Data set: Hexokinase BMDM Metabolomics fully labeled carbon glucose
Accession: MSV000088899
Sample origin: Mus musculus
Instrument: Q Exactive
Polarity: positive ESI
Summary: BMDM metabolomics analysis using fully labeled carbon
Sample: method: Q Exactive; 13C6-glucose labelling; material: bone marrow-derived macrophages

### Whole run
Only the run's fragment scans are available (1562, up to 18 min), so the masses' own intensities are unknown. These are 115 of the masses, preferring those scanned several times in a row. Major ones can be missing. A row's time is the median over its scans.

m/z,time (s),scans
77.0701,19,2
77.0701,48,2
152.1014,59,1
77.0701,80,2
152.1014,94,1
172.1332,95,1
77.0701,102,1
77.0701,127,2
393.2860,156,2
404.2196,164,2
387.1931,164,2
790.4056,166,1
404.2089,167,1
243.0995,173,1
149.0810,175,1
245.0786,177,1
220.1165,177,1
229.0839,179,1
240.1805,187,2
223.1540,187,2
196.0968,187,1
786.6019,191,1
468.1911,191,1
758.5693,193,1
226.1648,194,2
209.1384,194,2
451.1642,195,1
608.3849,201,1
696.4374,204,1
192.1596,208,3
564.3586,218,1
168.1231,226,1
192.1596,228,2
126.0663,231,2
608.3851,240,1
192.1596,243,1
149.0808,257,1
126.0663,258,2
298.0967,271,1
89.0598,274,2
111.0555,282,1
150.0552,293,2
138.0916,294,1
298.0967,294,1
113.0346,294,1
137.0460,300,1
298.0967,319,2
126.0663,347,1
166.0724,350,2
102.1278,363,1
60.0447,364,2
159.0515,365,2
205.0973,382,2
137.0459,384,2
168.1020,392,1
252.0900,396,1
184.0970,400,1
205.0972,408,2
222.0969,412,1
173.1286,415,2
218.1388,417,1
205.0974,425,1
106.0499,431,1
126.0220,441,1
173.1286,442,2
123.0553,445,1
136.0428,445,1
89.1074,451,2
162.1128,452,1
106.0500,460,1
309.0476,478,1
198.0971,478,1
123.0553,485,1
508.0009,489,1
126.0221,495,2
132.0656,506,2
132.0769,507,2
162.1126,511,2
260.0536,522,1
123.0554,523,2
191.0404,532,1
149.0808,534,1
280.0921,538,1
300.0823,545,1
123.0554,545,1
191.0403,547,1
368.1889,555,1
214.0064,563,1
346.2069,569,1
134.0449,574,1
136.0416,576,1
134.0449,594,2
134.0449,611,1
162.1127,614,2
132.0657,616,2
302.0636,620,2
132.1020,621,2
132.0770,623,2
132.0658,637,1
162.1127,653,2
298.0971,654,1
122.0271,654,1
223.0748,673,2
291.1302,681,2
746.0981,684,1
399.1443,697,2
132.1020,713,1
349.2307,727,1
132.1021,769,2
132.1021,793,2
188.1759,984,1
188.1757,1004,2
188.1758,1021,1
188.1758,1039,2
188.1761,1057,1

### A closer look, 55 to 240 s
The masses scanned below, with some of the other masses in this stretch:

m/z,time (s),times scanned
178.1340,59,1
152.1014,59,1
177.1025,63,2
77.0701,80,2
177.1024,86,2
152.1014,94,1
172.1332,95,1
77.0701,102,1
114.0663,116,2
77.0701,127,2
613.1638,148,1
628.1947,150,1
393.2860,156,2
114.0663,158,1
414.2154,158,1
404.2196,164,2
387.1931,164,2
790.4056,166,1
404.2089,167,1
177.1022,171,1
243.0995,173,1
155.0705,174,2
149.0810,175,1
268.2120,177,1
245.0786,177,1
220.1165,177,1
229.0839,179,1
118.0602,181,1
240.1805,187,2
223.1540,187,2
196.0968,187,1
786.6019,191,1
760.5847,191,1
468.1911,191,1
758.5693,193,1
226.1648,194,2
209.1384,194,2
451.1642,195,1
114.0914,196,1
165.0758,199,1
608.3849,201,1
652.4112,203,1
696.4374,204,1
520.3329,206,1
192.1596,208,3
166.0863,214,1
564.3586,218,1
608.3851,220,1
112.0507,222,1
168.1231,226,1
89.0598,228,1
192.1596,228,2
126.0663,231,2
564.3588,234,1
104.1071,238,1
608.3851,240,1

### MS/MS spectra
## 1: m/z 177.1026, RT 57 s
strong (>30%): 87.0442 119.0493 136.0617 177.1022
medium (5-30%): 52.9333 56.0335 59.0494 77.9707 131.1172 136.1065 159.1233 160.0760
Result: The ion is C10H13N2O+.

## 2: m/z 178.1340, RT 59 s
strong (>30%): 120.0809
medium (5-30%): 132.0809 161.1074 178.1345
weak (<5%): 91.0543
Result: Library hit: N-(3-(aminomethyl)benzyl)acetamidine; C10H15N3; [M+H]+; CC(N)=NCc1cccc(CN)c1. (Benzenoids > Benzene and substituted derivatives).
Fragment ions:
- 178.1345 C10H16N3+ precursor
- 161.1074 C10H13N2+ (NH3 lost)
- 132.0809 C9H10N+ (CH6N2 lost)
- 120.0809 C8H10N+ (C2H6N2 lost)
- 91.0543 C7H7+ benzyl/tropylium

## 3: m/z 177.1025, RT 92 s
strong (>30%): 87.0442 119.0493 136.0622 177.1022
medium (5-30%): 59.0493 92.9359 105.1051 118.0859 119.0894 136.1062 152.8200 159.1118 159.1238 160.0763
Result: The ion is C10H13N2O+.

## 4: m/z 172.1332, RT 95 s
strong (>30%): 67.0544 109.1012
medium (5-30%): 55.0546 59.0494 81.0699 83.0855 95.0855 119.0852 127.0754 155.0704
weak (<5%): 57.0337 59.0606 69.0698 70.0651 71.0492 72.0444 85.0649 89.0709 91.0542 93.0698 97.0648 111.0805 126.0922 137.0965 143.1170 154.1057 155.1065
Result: The ion is C9H18NO2+. Estimated probability 1.00.
Fragment ions:
- 127.0754 C7H11O2+ (C2H7N lost)
- 119.0852 C9H11+ (2 H2O + NH3 lost)
- 109.1012 C8H13+ (CH5NO2 lost)
- 95.0855 C7H11+ (C2H7NO2 lost)
- 91.0542 C7H7+
- 83.0855 C6H11+ (C3H7NO2 lost)
- 81.0699 C6H9+ (C3H9NO2 lost)
- 67.0544 C5H7+ (C4H11NO2 lost)
- 59.0494 C3H7O+ (C6H11NO lost)
- 55.0546 C4H7+ (C5H11NO2 lost)

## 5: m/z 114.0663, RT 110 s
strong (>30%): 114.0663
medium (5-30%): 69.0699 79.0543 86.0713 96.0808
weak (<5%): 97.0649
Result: Likely formula C4H7N3O ([M+H]+, ion C4H8N3O+).

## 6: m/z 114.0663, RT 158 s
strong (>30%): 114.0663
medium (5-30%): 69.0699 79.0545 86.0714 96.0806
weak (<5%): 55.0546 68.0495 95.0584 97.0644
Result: Tentative composition C4H8N3O+. The call may need more than this one scan.

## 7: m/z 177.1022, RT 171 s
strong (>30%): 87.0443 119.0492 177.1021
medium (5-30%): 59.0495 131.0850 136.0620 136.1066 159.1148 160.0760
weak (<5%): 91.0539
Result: The ion is C10H13N2O+. Estimated probability 0.99.
Fragment ions:
- 177.1021 C10H13N2O+ precursor
- 160.0760 C10H10NO+ (NH3 lost)
- 119.0492 C8H7O+ (C2H6N2 lost)
- 91.0539 C7H7+ (C3H6N2O lost)
- 59.0495 C3H7O+ (C7H6N2 lost)

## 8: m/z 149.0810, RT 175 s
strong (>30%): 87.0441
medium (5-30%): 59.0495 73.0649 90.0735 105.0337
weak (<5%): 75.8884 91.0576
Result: Likely formula C6H12O4 ([M+H]+, ion C6H13O4+). Estimated probability 0.99.
Fragment ions:
- 87.0441 C4H7O2+ (C2H6O2 lost)
- 73.0649 C4H9O+ (C2H4O3 lost)
- 59.0495 C3H7O+ (C3H6O3 lost)

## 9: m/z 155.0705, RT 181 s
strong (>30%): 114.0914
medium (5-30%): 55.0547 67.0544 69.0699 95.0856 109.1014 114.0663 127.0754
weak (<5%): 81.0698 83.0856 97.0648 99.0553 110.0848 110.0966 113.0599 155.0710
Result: Tentative composition C8H11O3+. The call may need more than this one scan. Some main peaks are unassigned, so the spectrum may be mixed.

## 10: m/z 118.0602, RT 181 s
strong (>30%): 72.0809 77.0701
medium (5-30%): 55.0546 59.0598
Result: Not annotated.

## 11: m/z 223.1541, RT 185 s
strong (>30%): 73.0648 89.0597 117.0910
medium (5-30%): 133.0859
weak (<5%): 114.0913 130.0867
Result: Likely 3,6,9,12-Tetraoxatetradecan-1-ol, CCOCCOCCOCCOCCO (C10H22O5, [M+H]+). Estimated probability 0.80. Likely class: Organooxygen compounds.
Structure candidates for C10H22O5 [M+H]+, most likely first:
- 3,6,9,12-Tetraoxatetradecan-1-ol, CCOCCOCCOCCOCCO, p=0.80
- something else, p=0.20
Fragment ions:
- 133.0859 C6H13O3+ (C4H10O2 lost)
- 117.0910 C6H13O2+ (C4H10O3 lost)
- 89.0597 C4H9O2+ (C6H14O3 lost)
- 73.0648 C4H9O+ (C6H14O4 lost)

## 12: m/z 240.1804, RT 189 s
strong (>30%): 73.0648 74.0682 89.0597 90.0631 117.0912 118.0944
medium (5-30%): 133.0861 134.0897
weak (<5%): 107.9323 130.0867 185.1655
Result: Appears at about the same time as scan 11, and the two masses fit one molecule, C10H22O5, as [M+H]+ there and [M+NH4]+ here. So this ion is probably C10H26NO5+.
Fragment ions:
- 117.0912 C6H13O2+
- 89.0597 C4H9O2+
- 73.0648 C4H9O+

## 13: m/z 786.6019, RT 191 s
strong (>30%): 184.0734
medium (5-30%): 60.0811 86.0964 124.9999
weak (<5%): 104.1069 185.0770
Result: Lipid: PC 36:2 (C44H84NO8P, [M+H]+).
Fragment ions:
- 184.0734 C5H15NO4P+
- 124.9999 C2H6O4P+
- 86.0964 C5H12N+
- 60.0811 C3H10N+

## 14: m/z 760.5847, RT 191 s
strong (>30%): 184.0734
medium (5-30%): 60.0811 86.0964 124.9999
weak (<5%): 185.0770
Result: Lipid: PC 34:1 (C42H82NO8P, [M+H]+).
Fragment ions:
- 184.0734 C5H15NO4P+
- 124.9999 C2H6O4P+
- 86.0964 C5H12N+
- 60.0811 C3H10N+

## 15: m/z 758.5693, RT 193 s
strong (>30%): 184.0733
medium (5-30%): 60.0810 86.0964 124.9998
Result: [M+H]+ of PC 34:2, C42H80NO8P (rule-based lipid annotation).
Fragment ions:
- 184.0733 C5H15NO4P+
- 124.9998 C2H6O4P+
- 86.0964 C5H12N+
- 60.0810 C3H10N+

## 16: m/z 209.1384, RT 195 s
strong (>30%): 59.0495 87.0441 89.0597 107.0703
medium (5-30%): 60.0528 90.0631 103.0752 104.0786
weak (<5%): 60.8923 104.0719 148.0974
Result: Likely formula C9H20O5 ([M+H]+, ion C9H21O5+). Estimated probability 0.99. Likely class: Organooxygen compounds.
Structure candidates for C9H20O5 [M+H]+, most likely first:
- COCCOCCOCCOCCO, p=0.43
- 3-[2-[2-(2-hydroxyethoxy)ethoxy]ethoxy]propan-1-ol, OCCCOCCOCCOCCO (in silico), p=0.03
- something else, p=0.54
Fragment ions:
- 107.0703 C4H11O3+ (C5H10O2 lost)
- 103.0752 C5H11O2+ (C4H10O3 lost)
- 89.0597 C4H9O2+ (C5H12O3 lost)
- 87.0441 C4H7O2+
- 59.0495 C3H7O+ (C6H14O4 lost)

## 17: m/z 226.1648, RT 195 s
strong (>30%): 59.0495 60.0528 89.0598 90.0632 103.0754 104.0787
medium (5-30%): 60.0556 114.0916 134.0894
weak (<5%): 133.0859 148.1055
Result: Elutes with scan 16, and the two masses fit one molecule, C9H20O5, as [M+H]+ there and [M+NH4]+ here. So this ion is probably C9H24NO5+.
Fragment ions:
- 133.0859 C6H13O3+
- 103.0754 C5H11O2+
- 89.0598 C4H9O2+
- 59.0495 C3H7O+

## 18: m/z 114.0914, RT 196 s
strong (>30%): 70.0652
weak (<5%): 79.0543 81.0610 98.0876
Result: The ion is C6H12NO+. Estimated probability 1.00.
Fragment ions:
- 70.0652 C4H8N+ (C2H4O lost)

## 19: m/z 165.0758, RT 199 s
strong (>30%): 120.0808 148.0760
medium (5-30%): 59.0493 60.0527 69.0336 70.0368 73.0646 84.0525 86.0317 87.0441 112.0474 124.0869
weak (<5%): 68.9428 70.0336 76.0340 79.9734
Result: Low-mass fragments fit 87.0441 C4H7O2+, 73.0646 C4H9O+, 59.0493 C3H7O+.

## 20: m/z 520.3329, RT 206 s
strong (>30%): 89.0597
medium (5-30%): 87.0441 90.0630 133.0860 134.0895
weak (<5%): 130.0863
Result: C22H46O12, [M+NH4]+: undecaethylene glycol or an isomer (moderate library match). OCCOCCOCCOCCOCCOCCOCCOCCOCCOCCOCCO. (Organic oxygen compounds > Organooxygen compounds).
Fragment ions:
- 133.0860 C6H13O3+
- 89.0597 C4H9O2+
- 87.0441 C4H7O2+

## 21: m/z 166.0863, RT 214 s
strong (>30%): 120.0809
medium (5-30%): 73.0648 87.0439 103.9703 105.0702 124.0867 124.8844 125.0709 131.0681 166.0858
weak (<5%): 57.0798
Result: Likely formula C9H11NO2 ([M+H]+, ion C9H12NO2+). Estimated probability 0.99.
Fragment ions:
- 166.0858 C9H12NO2+ precursor
- 120.0809 C8H10N+ (CH2O2 lost)
- 105.0702 C8H9+ (CH3NO2 lost)
- 87.0439 C4H7O2+ (C5H5N lost)
- 73.0648 C4H9O+ (C5H3NO lost)

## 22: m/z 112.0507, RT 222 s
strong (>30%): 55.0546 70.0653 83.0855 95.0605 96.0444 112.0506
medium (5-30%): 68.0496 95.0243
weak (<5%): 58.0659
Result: Likely formula C4H5N3O ([M+H]+, ion C4H6N3O+).

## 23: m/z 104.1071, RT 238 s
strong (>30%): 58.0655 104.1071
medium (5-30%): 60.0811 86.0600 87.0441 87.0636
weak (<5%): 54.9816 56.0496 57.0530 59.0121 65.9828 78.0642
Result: Tentative composition C5H14NO+. The call may need more than this one scan. Estimated probability 0.84.
Fragment ions:
- 104.1071 C5H14NO+ precursor
- 60.0811 C3H10N+ (C2H4O lost)
- 58.0655 C3H8N+ (C2H6O lost)
- 56.0496 C3H6N+

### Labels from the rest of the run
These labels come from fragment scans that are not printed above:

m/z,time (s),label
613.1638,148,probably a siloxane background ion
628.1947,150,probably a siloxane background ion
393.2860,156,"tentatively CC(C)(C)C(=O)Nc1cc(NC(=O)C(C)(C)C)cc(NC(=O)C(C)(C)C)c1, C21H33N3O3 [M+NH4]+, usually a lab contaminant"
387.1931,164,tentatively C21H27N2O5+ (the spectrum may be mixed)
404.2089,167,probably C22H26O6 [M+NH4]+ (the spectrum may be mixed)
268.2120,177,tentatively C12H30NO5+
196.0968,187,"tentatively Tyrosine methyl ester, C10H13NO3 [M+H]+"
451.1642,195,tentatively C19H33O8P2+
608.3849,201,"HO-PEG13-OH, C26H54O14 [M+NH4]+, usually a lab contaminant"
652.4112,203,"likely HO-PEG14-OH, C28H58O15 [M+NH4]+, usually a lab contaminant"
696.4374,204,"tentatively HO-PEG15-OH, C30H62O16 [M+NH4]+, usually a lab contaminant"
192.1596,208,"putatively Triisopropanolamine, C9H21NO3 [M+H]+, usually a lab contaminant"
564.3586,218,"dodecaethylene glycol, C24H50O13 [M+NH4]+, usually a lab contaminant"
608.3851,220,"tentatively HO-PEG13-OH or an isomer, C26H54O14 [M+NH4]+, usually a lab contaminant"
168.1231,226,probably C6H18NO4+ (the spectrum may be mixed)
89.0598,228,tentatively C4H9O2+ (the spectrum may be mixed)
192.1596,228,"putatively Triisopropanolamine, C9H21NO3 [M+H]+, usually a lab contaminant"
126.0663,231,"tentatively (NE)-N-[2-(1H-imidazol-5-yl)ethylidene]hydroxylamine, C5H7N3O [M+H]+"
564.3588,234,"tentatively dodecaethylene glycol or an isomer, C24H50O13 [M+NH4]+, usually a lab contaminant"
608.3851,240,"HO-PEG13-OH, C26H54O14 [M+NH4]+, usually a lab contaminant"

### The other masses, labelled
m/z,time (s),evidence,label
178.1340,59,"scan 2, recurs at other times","putatively N-(3-(aminomethyl)benzyl)acetamidine, C10H15N3 [M+H]+ (perhaps background, or a peak's tail)"
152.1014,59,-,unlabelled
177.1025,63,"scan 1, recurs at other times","probably C10H13N2O+ (perhaps background, or a peak's tail)"
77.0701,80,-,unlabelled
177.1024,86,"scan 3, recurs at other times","probably C10H13N2O+ (perhaps background, or a peak's tail)"
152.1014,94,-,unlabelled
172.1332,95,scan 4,C9H18NO2+
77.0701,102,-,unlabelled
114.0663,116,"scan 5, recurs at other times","probably C4H7N3O [M+H]+ (perhaps background, or a peak's tail)"
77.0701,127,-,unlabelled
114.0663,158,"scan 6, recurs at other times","tentatively C4H8N3O+ (perhaps background, or a peak's tail)"
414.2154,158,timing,"probably [M+K]+ of the molecule that gives 393.2860 (C21H33N3O3), usually a lab contaminant"
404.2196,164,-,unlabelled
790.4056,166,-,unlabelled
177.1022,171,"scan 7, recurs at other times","C10H13N2O+ (perhaps background, or a peak's tail)"
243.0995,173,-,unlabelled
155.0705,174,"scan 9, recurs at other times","tentatively C8H11O3+ (the spectrum may be mixed) (perhaps background, or a peak's tail)"
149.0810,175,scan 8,probably C6H12O4 [M+H]+
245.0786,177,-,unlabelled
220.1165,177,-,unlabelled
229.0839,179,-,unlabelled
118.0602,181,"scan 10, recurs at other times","unlabelled (perhaps background, or a peak's tail)"
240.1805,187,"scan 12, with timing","probably [M+NH4]+ of the molecule that gives 223.1540 (likely 3,6,9,12-Tetraoxatetradecan-1-ol), usually a lab contaminant"
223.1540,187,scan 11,"likely 3,6,9,12-Tetraoxatetradecan-1-ol, C10H22O5 [M+H]+, usually a lab contaminant"
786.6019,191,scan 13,"PC 36:2, C44H84NO8P [M+H]+"
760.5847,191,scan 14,"PC 34:1, C42H82NO8P [M+H]+"
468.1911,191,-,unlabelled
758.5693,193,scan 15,"PC 34:2, C42H80NO8P [M+H]+"
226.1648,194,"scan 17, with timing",probably [M+NH4]+ of the molecule that gives 209.1384 (C9H20O5)
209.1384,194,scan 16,probably C9H20O5 [M+H]+
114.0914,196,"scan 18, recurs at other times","C6H12NO+ (perhaps background, or a peak's tail)"
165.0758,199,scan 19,unlabelled
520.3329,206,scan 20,"tentatively undecaethylene glycol or an isomer, C22H46O12 [M+NH4]+, usually a lab contaminant"
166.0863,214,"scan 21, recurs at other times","probably C9H11NO2 [M+H]+ (perhaps background, or a peak's tail)"
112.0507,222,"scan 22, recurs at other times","probably C4H5N3O [M+H]+ (perhaps background, or a peak's tail)"
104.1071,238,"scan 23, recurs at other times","tentatively C5H14NO+ (perhaps background, or a peak's tail)"

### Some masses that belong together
- At 156 s, 2 masses probably come from one molecule, tentatively CC(C)(C)C(=O)Nc1cc(NC(=O)C(C)(C)C)cc(NC(=O)C(C)(C)C)c1 (C21H33N3O3), usually a lab contaminant: 393.2860 [M+NH4]+ and 414.2154 [M+K]+.
- At 187 s, 2 masses probably come from one molecule, likely 3,6,9,12-Tetraoxatetradecan-1-ol (C10H22O5), usually a lab contaminant: 223.1540 [M+H]+ and 240.1805 [M+NH4]+.
- At 194 s, 2 masses probably come from one molecule, C9H20O5: 209.1384 [M+H]+ and 226.1648 [M+NH4]+.